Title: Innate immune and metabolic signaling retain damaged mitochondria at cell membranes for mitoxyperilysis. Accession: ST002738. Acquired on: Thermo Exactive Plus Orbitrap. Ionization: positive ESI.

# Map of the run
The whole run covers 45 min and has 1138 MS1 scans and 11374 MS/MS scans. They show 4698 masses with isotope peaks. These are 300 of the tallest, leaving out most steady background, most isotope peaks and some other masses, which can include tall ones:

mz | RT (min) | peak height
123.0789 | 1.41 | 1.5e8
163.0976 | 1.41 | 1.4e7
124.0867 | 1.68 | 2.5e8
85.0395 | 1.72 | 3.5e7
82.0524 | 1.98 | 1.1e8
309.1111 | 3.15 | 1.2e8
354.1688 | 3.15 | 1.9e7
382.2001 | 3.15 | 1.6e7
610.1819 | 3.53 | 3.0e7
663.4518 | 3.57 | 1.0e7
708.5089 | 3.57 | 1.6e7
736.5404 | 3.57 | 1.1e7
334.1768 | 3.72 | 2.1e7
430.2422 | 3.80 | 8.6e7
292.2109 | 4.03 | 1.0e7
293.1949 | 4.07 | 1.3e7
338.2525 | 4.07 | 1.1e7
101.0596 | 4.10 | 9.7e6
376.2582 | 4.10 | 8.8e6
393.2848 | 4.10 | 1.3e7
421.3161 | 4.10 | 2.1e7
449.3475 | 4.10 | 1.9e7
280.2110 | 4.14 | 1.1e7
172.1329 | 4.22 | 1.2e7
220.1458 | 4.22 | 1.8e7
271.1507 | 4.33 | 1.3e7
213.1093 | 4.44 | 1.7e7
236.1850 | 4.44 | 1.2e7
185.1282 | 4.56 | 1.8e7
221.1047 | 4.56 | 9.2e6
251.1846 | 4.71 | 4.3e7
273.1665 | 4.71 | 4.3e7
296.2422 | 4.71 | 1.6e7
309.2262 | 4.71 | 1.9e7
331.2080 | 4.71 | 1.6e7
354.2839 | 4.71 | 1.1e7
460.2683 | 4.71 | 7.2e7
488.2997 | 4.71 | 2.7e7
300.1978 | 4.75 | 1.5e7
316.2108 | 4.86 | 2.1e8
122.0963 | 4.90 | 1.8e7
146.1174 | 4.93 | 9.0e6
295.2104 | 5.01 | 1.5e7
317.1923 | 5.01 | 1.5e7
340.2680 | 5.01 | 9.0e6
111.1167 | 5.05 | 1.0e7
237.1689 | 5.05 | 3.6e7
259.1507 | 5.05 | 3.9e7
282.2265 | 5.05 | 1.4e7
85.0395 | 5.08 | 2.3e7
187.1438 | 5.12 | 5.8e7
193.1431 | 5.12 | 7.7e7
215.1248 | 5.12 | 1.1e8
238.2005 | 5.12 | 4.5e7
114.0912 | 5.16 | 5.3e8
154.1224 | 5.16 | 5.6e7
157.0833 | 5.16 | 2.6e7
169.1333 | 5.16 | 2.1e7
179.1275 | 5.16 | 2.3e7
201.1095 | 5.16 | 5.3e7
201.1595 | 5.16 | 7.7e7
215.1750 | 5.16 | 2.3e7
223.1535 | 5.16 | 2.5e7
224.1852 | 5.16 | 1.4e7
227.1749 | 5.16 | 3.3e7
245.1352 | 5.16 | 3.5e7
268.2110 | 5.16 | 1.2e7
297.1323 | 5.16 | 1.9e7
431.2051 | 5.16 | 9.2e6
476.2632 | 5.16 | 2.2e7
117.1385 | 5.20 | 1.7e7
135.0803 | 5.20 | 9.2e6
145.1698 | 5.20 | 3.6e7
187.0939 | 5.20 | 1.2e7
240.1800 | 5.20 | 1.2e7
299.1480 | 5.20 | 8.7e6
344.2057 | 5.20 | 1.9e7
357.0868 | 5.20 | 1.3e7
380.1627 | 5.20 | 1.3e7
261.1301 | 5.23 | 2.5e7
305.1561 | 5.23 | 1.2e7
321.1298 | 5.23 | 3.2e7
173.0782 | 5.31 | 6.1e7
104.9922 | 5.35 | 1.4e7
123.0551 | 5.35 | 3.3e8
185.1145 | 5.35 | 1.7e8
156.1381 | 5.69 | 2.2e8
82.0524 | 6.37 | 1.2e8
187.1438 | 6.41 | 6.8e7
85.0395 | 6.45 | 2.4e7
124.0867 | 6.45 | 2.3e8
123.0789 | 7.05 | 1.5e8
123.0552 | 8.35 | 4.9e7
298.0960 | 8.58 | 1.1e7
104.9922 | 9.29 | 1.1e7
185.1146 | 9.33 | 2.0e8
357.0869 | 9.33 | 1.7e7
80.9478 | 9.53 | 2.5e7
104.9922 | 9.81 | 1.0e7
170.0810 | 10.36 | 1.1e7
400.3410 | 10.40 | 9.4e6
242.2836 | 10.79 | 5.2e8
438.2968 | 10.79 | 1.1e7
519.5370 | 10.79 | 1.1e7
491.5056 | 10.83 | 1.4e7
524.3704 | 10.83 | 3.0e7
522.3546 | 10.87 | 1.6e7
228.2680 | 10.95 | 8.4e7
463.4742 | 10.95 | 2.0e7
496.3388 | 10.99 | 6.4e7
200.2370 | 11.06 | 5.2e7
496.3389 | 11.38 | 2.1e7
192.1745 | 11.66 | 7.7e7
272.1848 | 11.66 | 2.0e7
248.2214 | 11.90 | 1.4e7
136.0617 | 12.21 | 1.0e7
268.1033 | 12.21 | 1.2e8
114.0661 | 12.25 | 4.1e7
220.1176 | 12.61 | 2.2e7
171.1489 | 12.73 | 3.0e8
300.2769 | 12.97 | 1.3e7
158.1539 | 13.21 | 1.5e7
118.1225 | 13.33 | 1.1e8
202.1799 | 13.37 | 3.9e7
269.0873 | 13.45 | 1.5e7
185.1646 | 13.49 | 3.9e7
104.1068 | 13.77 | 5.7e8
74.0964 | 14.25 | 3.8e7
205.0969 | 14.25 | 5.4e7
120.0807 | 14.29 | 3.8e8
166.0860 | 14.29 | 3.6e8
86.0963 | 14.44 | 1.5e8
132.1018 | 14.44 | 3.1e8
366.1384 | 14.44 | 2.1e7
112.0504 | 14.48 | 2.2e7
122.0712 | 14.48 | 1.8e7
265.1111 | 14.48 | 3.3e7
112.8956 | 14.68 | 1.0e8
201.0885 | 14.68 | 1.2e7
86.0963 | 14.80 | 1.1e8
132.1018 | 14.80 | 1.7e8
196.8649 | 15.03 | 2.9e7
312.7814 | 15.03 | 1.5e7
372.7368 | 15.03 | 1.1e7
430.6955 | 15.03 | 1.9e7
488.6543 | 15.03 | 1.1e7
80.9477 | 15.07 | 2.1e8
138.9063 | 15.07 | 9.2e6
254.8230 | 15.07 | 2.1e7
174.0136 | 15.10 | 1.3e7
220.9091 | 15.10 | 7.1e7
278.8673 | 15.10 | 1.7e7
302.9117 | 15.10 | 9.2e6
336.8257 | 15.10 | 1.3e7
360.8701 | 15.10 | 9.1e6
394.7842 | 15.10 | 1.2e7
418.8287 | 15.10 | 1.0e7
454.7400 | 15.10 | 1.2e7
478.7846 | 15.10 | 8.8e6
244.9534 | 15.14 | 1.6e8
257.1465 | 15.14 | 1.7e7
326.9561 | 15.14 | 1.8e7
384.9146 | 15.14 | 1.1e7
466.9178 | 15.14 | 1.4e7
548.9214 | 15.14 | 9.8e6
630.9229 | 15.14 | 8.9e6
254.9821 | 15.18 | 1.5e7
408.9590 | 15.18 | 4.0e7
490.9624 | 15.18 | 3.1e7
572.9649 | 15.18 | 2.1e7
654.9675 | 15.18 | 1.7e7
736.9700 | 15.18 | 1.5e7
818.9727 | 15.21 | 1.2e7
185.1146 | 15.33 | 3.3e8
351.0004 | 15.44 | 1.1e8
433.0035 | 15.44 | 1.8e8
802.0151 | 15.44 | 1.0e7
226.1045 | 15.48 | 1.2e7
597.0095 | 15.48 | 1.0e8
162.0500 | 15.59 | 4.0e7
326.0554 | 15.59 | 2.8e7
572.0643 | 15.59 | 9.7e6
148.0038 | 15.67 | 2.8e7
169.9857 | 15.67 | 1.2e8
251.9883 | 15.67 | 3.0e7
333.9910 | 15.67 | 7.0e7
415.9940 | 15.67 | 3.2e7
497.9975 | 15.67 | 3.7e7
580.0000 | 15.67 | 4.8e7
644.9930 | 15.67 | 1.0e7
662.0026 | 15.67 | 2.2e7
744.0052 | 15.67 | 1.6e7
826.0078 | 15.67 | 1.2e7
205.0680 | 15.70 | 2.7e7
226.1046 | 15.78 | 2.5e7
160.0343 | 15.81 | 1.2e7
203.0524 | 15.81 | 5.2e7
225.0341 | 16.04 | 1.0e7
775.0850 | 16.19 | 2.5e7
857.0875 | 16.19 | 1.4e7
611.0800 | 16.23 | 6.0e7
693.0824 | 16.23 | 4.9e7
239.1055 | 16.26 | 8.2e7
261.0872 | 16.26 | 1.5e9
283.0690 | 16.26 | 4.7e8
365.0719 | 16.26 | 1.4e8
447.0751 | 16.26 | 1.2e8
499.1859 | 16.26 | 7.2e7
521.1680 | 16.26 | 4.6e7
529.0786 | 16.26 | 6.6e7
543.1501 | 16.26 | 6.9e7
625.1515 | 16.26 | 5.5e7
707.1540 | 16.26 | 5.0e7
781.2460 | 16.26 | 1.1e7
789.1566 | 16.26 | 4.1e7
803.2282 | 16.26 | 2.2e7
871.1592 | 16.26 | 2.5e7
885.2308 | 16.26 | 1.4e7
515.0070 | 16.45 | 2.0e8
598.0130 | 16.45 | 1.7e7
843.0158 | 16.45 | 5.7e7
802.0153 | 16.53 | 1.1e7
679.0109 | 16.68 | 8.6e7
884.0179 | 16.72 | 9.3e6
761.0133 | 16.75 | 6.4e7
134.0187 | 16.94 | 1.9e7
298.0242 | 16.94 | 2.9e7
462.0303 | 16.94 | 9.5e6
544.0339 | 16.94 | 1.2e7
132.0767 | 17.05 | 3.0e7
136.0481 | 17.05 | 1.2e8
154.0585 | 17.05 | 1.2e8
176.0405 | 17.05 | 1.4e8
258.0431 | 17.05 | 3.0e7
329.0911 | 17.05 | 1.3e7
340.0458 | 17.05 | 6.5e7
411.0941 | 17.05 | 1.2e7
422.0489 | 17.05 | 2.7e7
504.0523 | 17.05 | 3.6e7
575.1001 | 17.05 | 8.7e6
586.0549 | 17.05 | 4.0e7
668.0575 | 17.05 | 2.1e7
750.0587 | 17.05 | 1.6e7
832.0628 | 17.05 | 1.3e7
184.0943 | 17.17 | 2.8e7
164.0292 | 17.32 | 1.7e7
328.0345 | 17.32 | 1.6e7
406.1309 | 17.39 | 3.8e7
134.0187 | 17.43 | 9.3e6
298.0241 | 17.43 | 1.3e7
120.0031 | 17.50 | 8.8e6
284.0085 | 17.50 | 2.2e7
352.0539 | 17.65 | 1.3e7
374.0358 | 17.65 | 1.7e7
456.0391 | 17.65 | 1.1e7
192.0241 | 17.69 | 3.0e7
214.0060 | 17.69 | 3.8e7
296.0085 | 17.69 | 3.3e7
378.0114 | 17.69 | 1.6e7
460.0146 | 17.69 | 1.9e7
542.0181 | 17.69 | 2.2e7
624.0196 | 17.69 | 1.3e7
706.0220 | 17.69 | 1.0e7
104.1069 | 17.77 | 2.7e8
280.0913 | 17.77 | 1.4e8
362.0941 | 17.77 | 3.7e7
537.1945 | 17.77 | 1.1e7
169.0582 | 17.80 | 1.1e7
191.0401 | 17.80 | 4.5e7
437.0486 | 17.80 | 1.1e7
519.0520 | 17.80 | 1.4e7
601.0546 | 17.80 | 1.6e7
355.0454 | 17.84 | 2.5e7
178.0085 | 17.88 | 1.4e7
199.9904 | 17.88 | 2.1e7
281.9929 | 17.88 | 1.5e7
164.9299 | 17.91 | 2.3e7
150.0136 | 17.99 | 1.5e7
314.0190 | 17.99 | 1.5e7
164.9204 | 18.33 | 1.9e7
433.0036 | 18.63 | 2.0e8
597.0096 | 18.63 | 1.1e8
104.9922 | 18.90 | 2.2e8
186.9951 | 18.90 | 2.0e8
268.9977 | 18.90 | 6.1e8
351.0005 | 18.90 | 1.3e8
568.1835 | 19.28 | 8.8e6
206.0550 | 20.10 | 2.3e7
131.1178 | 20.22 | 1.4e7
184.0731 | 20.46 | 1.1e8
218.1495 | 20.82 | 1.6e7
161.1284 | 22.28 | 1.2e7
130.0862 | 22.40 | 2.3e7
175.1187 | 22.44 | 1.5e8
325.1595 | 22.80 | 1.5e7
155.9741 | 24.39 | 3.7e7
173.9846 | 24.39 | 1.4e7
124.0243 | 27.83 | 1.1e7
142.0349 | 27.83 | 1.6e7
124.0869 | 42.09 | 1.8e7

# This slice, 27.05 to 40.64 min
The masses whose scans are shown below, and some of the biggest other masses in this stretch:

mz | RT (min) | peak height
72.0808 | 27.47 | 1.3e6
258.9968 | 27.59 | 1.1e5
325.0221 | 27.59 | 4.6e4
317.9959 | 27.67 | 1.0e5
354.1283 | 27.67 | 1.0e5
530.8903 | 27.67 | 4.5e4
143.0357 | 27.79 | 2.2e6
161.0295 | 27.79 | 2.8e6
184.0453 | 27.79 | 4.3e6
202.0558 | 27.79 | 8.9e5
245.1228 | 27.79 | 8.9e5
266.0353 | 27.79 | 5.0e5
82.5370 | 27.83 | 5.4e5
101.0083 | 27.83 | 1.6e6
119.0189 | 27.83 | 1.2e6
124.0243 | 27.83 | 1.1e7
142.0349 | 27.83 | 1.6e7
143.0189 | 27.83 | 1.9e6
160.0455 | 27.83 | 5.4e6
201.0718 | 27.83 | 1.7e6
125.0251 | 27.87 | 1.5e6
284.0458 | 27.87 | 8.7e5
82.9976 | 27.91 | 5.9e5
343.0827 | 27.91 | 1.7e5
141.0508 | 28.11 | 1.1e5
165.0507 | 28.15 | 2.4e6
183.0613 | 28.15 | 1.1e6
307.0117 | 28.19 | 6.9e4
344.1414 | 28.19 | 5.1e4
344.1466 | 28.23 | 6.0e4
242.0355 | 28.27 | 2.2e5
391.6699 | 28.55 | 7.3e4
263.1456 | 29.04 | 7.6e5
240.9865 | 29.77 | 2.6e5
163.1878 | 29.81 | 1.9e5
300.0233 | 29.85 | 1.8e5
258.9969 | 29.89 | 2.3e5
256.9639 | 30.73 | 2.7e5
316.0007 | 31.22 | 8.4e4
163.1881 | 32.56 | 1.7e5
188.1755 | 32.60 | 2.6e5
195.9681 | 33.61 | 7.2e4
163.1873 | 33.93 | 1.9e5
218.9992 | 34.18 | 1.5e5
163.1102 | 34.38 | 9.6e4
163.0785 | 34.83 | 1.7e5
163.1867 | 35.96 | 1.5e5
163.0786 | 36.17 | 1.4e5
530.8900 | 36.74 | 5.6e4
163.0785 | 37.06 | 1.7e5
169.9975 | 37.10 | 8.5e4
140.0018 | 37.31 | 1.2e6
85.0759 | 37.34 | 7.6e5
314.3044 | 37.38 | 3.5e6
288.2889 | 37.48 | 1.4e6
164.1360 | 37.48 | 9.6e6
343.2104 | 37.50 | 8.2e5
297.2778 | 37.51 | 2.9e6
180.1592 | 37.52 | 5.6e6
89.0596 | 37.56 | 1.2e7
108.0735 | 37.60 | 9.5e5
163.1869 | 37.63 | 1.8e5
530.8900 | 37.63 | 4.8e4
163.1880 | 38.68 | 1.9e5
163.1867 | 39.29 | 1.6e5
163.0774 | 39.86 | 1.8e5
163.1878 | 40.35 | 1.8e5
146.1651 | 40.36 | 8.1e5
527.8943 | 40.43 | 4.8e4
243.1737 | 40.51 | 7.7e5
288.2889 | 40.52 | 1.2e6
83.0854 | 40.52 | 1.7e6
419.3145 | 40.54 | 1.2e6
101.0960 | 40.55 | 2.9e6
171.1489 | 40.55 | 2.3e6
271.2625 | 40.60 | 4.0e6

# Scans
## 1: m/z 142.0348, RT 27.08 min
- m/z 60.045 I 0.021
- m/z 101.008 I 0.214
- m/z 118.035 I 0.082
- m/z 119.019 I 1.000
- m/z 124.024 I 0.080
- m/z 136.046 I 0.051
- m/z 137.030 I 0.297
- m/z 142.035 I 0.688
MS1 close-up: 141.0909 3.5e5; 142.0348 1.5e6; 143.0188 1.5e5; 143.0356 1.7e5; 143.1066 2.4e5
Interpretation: Probably not a sample metabolite as such: magnesium adduct ion, MgC4H8NO3+.

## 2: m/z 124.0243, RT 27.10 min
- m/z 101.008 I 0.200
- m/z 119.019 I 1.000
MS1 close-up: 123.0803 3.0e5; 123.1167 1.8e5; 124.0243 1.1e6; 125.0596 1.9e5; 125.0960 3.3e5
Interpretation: Probably not a sample metabolite as such: magnesium adduct ion, MgC4H6NO2+.

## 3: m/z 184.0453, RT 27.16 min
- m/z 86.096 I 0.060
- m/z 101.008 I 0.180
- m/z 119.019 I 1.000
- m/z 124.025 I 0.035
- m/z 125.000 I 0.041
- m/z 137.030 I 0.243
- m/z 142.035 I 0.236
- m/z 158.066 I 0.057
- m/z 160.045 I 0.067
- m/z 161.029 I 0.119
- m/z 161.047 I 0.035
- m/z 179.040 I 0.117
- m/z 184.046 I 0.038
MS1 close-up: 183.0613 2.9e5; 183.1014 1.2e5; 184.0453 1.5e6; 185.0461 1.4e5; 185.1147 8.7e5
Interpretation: Probably not a sample metabolite as such: magnesium adduct ion, MgC6H10NO4+.

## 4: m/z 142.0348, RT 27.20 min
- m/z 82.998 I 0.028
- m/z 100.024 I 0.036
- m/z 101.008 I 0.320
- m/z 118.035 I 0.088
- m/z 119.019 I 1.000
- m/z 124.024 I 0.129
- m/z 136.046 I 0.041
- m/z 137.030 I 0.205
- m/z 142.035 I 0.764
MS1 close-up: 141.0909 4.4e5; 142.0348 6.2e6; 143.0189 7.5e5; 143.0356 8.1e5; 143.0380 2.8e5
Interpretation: Probably not a sample metabolite as such: magnesium adduct ion, MgC4H8NO3+.

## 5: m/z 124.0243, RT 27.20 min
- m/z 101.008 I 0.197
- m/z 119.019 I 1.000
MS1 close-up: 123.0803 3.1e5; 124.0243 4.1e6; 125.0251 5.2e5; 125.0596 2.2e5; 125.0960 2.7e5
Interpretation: Probably not a sample metabolite as such: magnesium adduct ion, MgC4H6NO2+.

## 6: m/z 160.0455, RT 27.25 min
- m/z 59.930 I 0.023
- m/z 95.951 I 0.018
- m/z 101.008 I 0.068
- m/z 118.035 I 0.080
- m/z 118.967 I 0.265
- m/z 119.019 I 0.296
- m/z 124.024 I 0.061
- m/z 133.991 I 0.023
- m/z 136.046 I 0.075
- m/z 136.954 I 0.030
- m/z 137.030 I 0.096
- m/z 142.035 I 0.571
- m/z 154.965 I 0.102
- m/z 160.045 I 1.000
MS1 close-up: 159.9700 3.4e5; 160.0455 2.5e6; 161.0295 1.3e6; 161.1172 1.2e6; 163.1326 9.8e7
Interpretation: Probably not a sample metabolite as such: magnesium adduct ion, MgC4H10NO4+.

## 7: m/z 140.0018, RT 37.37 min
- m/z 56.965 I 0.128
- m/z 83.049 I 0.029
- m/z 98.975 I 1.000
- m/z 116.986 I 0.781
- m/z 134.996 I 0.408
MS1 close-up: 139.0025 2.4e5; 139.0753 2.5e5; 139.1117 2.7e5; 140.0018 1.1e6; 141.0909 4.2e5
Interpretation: Reads as inorganic or metal-containing ion.

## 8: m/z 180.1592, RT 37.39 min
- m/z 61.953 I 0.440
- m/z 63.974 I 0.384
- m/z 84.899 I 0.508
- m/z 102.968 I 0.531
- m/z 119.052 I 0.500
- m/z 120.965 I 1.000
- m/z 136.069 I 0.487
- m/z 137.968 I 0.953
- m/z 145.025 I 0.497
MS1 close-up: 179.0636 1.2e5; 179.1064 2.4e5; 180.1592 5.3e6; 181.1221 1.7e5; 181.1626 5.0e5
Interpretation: Reads as inorganic or metal-containing ion. A better scan would help confirm this.

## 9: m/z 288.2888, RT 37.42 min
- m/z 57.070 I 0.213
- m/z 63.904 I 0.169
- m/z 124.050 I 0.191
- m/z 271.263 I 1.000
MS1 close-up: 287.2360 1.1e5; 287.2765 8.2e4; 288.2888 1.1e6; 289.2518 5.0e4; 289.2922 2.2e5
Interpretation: Tentatively FA 17:0, CCCCCCCCCCCCCCCCC(=O)O or a related isomer (C17H34O2, [M+NH4]+).
Peaks: 271.263: C17H35O2+ (NH3 lost); 57.070: C4H9+
Ranked candidates for C17H34O2 [M+NH4]+: FA 17:0, CCCCCCCCCCCCCCCCC(=O)O: 48%; not listed: 52%

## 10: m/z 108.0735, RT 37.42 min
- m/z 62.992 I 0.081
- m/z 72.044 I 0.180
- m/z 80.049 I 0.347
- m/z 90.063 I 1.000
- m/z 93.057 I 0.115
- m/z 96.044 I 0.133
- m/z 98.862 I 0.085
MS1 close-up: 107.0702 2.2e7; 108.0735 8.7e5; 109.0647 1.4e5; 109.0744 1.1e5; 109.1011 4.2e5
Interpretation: Ion formula probably C4H11O3+. What was isolated is the M+1 isotope of that ion.

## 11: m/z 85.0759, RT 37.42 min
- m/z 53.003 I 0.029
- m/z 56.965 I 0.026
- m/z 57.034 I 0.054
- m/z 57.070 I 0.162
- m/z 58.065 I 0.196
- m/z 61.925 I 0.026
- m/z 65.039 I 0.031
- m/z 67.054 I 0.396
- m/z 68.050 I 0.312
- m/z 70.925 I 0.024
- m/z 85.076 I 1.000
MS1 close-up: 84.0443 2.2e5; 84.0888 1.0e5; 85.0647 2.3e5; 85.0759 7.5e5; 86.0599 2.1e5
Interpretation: C4H9N2+; most likely C4H8N2 as [M+H]+. No structure assigned.

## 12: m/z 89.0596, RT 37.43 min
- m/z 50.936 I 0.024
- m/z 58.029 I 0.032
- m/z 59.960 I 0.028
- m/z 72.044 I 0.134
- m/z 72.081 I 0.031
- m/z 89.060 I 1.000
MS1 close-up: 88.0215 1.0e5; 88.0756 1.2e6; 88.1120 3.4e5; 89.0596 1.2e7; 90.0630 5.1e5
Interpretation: Ion formula probably C4H9O2+.

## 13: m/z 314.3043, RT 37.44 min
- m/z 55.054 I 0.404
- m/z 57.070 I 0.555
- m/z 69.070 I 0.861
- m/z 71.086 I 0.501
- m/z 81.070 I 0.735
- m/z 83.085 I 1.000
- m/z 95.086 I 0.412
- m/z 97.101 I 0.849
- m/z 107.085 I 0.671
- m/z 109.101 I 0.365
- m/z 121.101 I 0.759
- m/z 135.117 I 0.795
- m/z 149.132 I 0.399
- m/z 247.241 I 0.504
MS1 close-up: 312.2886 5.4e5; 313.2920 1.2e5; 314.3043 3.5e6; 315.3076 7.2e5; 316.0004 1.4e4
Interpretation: C19H40NO2+; most likely C19H36O2 as [M+NH4]+. No structure assigned. Class: Fatty Acyls.
Peaks: 247.241: C18H31+; 149.132: C11H17+; 135.117: C10H15+; 121.101: C9H13+; 109.101: C8H13+; 107.085: C8H11+; 97.101: C7H13+; 95.086: C7H11+; 83.085: C6H11+; 81.070: C6H9+; 71.086: C5H11+; 69.070: C5H9+; 57.070: C4H9+; 55.054: C4H7+

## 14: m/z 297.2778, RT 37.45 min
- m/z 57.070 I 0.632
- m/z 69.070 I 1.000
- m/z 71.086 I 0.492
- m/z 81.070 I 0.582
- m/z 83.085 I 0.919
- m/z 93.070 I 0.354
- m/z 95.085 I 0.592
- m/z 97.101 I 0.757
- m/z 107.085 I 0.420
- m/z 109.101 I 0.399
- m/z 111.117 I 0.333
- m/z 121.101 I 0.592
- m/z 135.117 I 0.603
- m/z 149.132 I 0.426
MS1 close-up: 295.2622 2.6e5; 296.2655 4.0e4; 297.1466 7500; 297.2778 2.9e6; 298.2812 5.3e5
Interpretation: Tentatively the lipid FA 18:1 methyl ester (C19H36O2, [M+H]+).
Peaks: 149.132: C11H17+; 135.117: C10H15+; 121.101: C9H13+; 111.117: C8H15+; 109.101: C8H13+; 107.085: C8H11+; 97.101: C7H13+; 95.085: C7H11+; 93.070: C7H9+; 83.085: C6H11+; 81.070: C6H9+; 71.086: C5H11+; 69.070: C5H9+; 57.070: C4H9+

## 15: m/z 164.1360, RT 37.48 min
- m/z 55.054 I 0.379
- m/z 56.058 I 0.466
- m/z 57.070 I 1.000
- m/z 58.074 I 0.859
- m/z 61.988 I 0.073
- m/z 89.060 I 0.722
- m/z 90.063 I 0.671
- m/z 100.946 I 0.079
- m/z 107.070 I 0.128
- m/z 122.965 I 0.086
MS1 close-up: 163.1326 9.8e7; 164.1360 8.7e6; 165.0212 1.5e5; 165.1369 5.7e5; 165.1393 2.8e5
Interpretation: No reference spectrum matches. No confident formula.

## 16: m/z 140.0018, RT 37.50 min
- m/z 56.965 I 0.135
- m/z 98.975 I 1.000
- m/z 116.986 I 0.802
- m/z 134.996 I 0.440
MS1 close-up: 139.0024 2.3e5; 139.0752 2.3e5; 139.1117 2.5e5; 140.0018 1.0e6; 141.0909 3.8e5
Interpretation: Reads as inorganic or metal-containing ion.

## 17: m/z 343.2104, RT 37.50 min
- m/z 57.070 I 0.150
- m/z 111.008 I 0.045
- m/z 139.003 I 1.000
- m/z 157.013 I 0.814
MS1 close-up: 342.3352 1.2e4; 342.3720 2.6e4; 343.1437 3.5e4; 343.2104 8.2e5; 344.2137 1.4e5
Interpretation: Tentatively tributyl (Z)-prop-1-ene-1,2,3-tricarboxylate, CCCCOC(=O)C=C(CC(=O)OCCCC)C(=O)OCCCC or a related isomer (C18H30O6, [M+H]+). Class: Carboxylic acids and derivatives.
Peaks: 157.013: C6H5O5+; 111.008: C5H3O3+; 57.070: C4H9+

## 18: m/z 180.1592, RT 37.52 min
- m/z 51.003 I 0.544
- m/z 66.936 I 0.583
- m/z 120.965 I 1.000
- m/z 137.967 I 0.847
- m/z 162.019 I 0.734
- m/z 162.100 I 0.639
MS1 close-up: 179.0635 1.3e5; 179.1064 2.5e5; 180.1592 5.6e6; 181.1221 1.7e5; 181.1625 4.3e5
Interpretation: Reads as inorganic or metal-containing ion. A better scan would help confirm this.

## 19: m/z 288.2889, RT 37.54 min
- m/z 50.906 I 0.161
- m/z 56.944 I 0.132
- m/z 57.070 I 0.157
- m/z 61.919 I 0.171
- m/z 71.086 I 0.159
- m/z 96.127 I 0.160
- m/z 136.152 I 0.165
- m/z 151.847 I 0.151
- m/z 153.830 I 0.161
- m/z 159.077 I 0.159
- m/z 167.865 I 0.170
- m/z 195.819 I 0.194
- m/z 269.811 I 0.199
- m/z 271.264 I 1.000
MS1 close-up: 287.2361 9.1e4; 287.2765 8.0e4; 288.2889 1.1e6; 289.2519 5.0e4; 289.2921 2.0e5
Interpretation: The ion is C17H38NO2+.

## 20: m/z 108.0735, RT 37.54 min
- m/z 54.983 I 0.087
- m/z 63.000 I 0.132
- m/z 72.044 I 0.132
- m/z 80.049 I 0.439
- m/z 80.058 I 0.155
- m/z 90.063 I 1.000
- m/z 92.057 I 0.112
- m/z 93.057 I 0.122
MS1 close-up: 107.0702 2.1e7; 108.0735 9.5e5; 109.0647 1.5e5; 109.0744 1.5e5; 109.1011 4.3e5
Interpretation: Ion formula probably C4H11O3+. What was isolated is the M+1 isotope of that ion.

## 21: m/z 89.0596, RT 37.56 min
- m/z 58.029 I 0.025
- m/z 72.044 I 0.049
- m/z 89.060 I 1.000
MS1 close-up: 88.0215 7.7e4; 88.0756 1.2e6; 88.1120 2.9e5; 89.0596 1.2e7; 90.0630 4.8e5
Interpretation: Ion formula probably C4H9O2+. Another ion of the same compound would help confirm this.

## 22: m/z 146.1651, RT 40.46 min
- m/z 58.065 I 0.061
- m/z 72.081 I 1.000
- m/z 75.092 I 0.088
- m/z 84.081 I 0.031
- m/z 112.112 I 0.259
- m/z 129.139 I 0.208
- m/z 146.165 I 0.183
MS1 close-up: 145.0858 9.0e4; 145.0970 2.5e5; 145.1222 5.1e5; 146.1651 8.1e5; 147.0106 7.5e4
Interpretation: Level 2: spermidine | C7H19N3 | [M+H]+ | NCCCCNCCCN. Compound class: Organic nitrogen compounds > Organonitrogen compounds.
Peaks: 146.165: C7H20N3+ (precursor); 129.139: C7H17N2+ (NH3 lost); 75.092: C3H11N2+ (C4H9N lost); 72.081: C4H10N+ (C3H10N2 lost); 58.065: C3H8N+ (C4H12N2 lost)

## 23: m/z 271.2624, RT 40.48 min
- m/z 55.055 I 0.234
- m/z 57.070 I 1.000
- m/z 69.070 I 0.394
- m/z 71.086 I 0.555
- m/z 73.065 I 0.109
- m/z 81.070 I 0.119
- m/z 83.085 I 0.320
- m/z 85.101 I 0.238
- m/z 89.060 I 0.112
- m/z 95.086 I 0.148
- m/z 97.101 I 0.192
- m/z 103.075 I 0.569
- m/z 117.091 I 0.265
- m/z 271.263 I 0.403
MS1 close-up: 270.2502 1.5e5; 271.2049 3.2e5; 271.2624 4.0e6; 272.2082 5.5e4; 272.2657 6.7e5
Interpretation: The ion is C17H35O2+. Class: Fatty Acyls.
Peaks: 271.263: C17H35O2+ (precursor); 117.091: C6H13O2+; 103.075: C5H11O2+; 97.101: C7H13+; 95.086: C7H11+; 85.101: C6H13+; 83.085: C6H11+; 81.070: C6H9+; 73.065: C4H9O+; 71.086: C5H11+; 69.070: C5H9+; 57.070: C4H9+; 55.055: C4H7+

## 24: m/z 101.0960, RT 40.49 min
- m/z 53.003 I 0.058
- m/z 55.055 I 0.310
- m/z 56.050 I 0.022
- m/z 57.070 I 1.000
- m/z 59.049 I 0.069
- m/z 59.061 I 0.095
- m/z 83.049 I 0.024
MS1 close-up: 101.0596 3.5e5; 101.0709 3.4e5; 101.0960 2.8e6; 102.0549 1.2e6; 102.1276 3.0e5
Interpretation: C6H13O+; most likely C6H12O as [M+H]+. No structure assigned. Class: Organooxygen compounds.
Peaks: 59.049: C3H7O+ (C3H6 lost); 57.070: C4H9+ (C2H4O lost); 55.055: C4H7+ (C2H6O lost)
Ranked candidates: n-Butyl vinyl ether, C=COCCCC as [M+H]+: 16%; 2-Butoxyethanol, CCCCOCCO as [M+H-H2O]+: 4%; 1-ethenoxy-2-methylpropane, C=COCC(C)C as [M+H]+: 4%; 3-methylpentanal, CCC(C)CC=O as [M+H]+: 3%; 3,3-Dimethylbutyraldehyde, CC(C)(C)CC=O as [M+H]+: 3%; not listed: 70%

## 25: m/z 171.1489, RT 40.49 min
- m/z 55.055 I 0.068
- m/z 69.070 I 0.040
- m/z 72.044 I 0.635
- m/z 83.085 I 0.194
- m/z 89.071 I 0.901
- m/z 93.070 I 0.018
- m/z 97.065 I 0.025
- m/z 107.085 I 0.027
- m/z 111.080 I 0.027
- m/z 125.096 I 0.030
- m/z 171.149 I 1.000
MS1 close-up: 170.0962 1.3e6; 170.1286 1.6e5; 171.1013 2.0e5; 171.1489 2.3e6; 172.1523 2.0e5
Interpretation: C9H19N2O+; most likely C9H18N2O as [M+H]+. No structure assigned.
Peaks: 171.149: C9H19N2O+ (precursor); 89.071: C3H9N2O+ (C6H10 lost); 83.085: C6H11+ (C3H8N2O lost); 72.044: C3H6NO+ (C6H13N lost); 69.070: C5H9+; 55.055: C4H7+
Ranked candidates for C9H18N2O [M+H]+: 3-Cyclohexyl-1,1-dimethylurea, CN(C)C(=O)NC1CCCCC1: 49%; not listed: 51%

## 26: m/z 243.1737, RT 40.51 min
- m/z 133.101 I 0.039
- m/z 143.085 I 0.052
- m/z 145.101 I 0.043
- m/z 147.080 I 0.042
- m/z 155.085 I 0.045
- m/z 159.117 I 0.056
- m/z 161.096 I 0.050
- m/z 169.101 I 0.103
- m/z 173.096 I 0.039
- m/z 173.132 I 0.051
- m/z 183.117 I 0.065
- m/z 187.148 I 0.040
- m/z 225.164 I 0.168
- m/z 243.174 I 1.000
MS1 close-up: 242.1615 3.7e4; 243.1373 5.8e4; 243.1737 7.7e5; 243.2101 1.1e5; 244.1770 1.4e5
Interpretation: The ion is C17H23O+.
Peaks: 243.174: C17H23O+ (precursor); 225.164: C17H21+ (H2O lost); 187.148: C14H19+ (C3H4O lost); 183.117: C14H15+ (C3H8O lost); 173.132: C13H17+ (C4H6O lost); 173.096: C12H13O+ (C5H10 lost); 169.101: C13H13+ (C4H10O lost); 161.096: C11H13O+ (C6H10 lost); 159.117: C12H15+ (C5H8O lost); 155.085: C12H11+ (C5H12O lost); 147.080: C10H11O+ (C7H12 lost); 145.101: C11H13+ (C6H10O lost); 143.085: C11H11+; 133.101: C10H13+
Ranked candidates: falcarindiol, C=CC(O)C#CC#CC(O)C=CCCCCCCC as [M+H-H2O]+: 8%; 1,1,4a,6-tetramethyl-2,3,4,9a-tetrahydrofluoren-9-one, Cc1ccc2c(c1)C1(C)CCCC(C)(C)C1C2=O as [M+H]+: 5%; not listed: 87%

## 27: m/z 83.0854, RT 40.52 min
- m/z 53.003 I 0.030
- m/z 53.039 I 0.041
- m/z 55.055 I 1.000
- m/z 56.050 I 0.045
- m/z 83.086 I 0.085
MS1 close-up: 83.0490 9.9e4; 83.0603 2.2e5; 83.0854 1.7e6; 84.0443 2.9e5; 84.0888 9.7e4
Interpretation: The ion is C6H11+. May be an in-source fragment.
Peaks: 83.086: C6H11+ (precursor); 55.055: C4H7+ (C2H4 lost); 53.039: C4H5+ (C2H6 lost)

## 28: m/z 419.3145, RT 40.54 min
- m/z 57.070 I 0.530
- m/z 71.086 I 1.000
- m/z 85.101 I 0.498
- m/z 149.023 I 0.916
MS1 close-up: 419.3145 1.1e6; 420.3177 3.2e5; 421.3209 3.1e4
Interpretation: Precursor ion composition C26H43O4+; no structure assigned.
Peaks: 149.023: C8H5O3+; 85.101: C6H13+; 71.086: C5H11+; 57.070: C4H9+

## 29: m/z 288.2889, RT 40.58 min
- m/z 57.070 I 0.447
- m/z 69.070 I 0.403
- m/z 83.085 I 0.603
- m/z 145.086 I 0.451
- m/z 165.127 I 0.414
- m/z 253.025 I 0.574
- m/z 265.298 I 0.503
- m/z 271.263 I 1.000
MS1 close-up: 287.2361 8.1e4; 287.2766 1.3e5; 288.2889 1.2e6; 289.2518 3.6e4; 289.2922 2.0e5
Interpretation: The ion is C17H38NO2+.
Peaks: 271.263: C17H35O2+ (NH3 lost); 83.085: C6H11+; 69.070: C5H9+; 57.070: C4H9+

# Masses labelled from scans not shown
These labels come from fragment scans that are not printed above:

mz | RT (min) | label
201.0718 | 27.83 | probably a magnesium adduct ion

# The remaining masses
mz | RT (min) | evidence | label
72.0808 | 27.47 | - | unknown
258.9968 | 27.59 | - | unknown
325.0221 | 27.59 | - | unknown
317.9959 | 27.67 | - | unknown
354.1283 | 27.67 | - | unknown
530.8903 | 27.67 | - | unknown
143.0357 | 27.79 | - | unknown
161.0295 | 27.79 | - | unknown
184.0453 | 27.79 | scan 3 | probably a magnesium adduct ion
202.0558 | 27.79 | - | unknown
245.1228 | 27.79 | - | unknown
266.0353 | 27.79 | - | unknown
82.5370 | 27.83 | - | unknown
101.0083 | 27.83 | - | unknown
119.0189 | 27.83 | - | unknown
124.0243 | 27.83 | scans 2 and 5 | probably a magnesium adduct ion
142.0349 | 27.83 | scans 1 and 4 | probably a magnesium adduct ion
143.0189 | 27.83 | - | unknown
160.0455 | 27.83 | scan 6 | probably a magnesium adduct ion
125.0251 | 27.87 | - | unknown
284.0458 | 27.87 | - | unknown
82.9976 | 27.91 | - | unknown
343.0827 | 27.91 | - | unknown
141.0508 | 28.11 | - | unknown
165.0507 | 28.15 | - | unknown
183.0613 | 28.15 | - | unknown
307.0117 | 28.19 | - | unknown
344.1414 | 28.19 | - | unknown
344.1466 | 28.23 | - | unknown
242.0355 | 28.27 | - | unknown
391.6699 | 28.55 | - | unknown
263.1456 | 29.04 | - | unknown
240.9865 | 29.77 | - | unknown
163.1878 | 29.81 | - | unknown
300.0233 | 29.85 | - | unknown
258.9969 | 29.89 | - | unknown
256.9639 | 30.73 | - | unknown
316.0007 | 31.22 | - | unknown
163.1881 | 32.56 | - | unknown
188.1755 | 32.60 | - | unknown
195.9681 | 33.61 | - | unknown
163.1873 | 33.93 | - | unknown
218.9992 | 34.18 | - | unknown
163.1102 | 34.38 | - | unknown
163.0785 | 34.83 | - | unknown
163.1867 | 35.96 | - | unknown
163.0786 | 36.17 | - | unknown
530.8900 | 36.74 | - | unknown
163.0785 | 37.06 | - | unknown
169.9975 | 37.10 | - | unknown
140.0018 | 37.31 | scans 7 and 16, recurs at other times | probably an inorganic or metal-containing ion (perhaps background, or a peak's tail)
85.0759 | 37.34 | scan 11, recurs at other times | probably C4H8N2 [M+H]+ (perhaps background, or a peak's tail)
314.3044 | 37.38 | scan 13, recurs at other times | probably C19H36O2 [M+NH4]+ (perhaps background, or a peak's tail)
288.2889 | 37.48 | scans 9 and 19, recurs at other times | tentatively FA 17:0 or an isomer, C17H34O2 [M+NH4]+ (perhaps background, or a peak's tail)
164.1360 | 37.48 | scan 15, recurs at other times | unknown (perhaps background, or a peak's tail)
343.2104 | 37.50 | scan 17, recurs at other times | tentatively tributyl (Z)-prop-1-ene-1,2,3-tricarboxylate or an isomer, C18H30O6 [M+H]+, usually a lab contaminant (perhaps background, or a peak's tail)
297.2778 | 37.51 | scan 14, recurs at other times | tentatively FA 18:1 methyl ester, C19H36O2 [M+H]+ (perhaps background, or a peak's tail)
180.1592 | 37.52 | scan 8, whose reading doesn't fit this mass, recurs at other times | unknown (perhaps background, or a peak's tail)
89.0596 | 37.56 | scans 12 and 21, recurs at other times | tentatively C4H9O2+ (perhaps background, or a peak's tail)
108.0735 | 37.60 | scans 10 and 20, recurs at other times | perhaps an isotope peak of C4H11O3+ (perhaps background, or a peak's tail)
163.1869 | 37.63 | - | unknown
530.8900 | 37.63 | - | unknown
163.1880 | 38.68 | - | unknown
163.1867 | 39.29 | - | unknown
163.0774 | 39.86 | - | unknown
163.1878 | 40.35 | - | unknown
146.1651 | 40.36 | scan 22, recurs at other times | putatively spermidine, C7H19N3 [M+H]+ (perhaps background, or a peak's tail)
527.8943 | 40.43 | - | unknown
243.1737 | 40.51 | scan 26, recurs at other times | C17H23O+ (perhaps background, or a peak's tail)
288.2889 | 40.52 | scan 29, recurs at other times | C17H38NO2+ (perhaps background, or a peak's tail)
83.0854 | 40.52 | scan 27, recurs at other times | C6H11+ (perhaps background, or a peak's tail)
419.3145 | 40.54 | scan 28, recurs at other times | C26H43O4+ (perhaps background, or a peak's tail)
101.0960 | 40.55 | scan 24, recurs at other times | probably C6H12O [M+H]+ (perhaps background, or a peak's tail)
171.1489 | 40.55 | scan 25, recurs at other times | probably C9H18N2O [M+H]+ (perhaps background, or a peak's tail)
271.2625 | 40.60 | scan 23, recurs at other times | C17H35O2+ (perhaps background, or a peak's tail)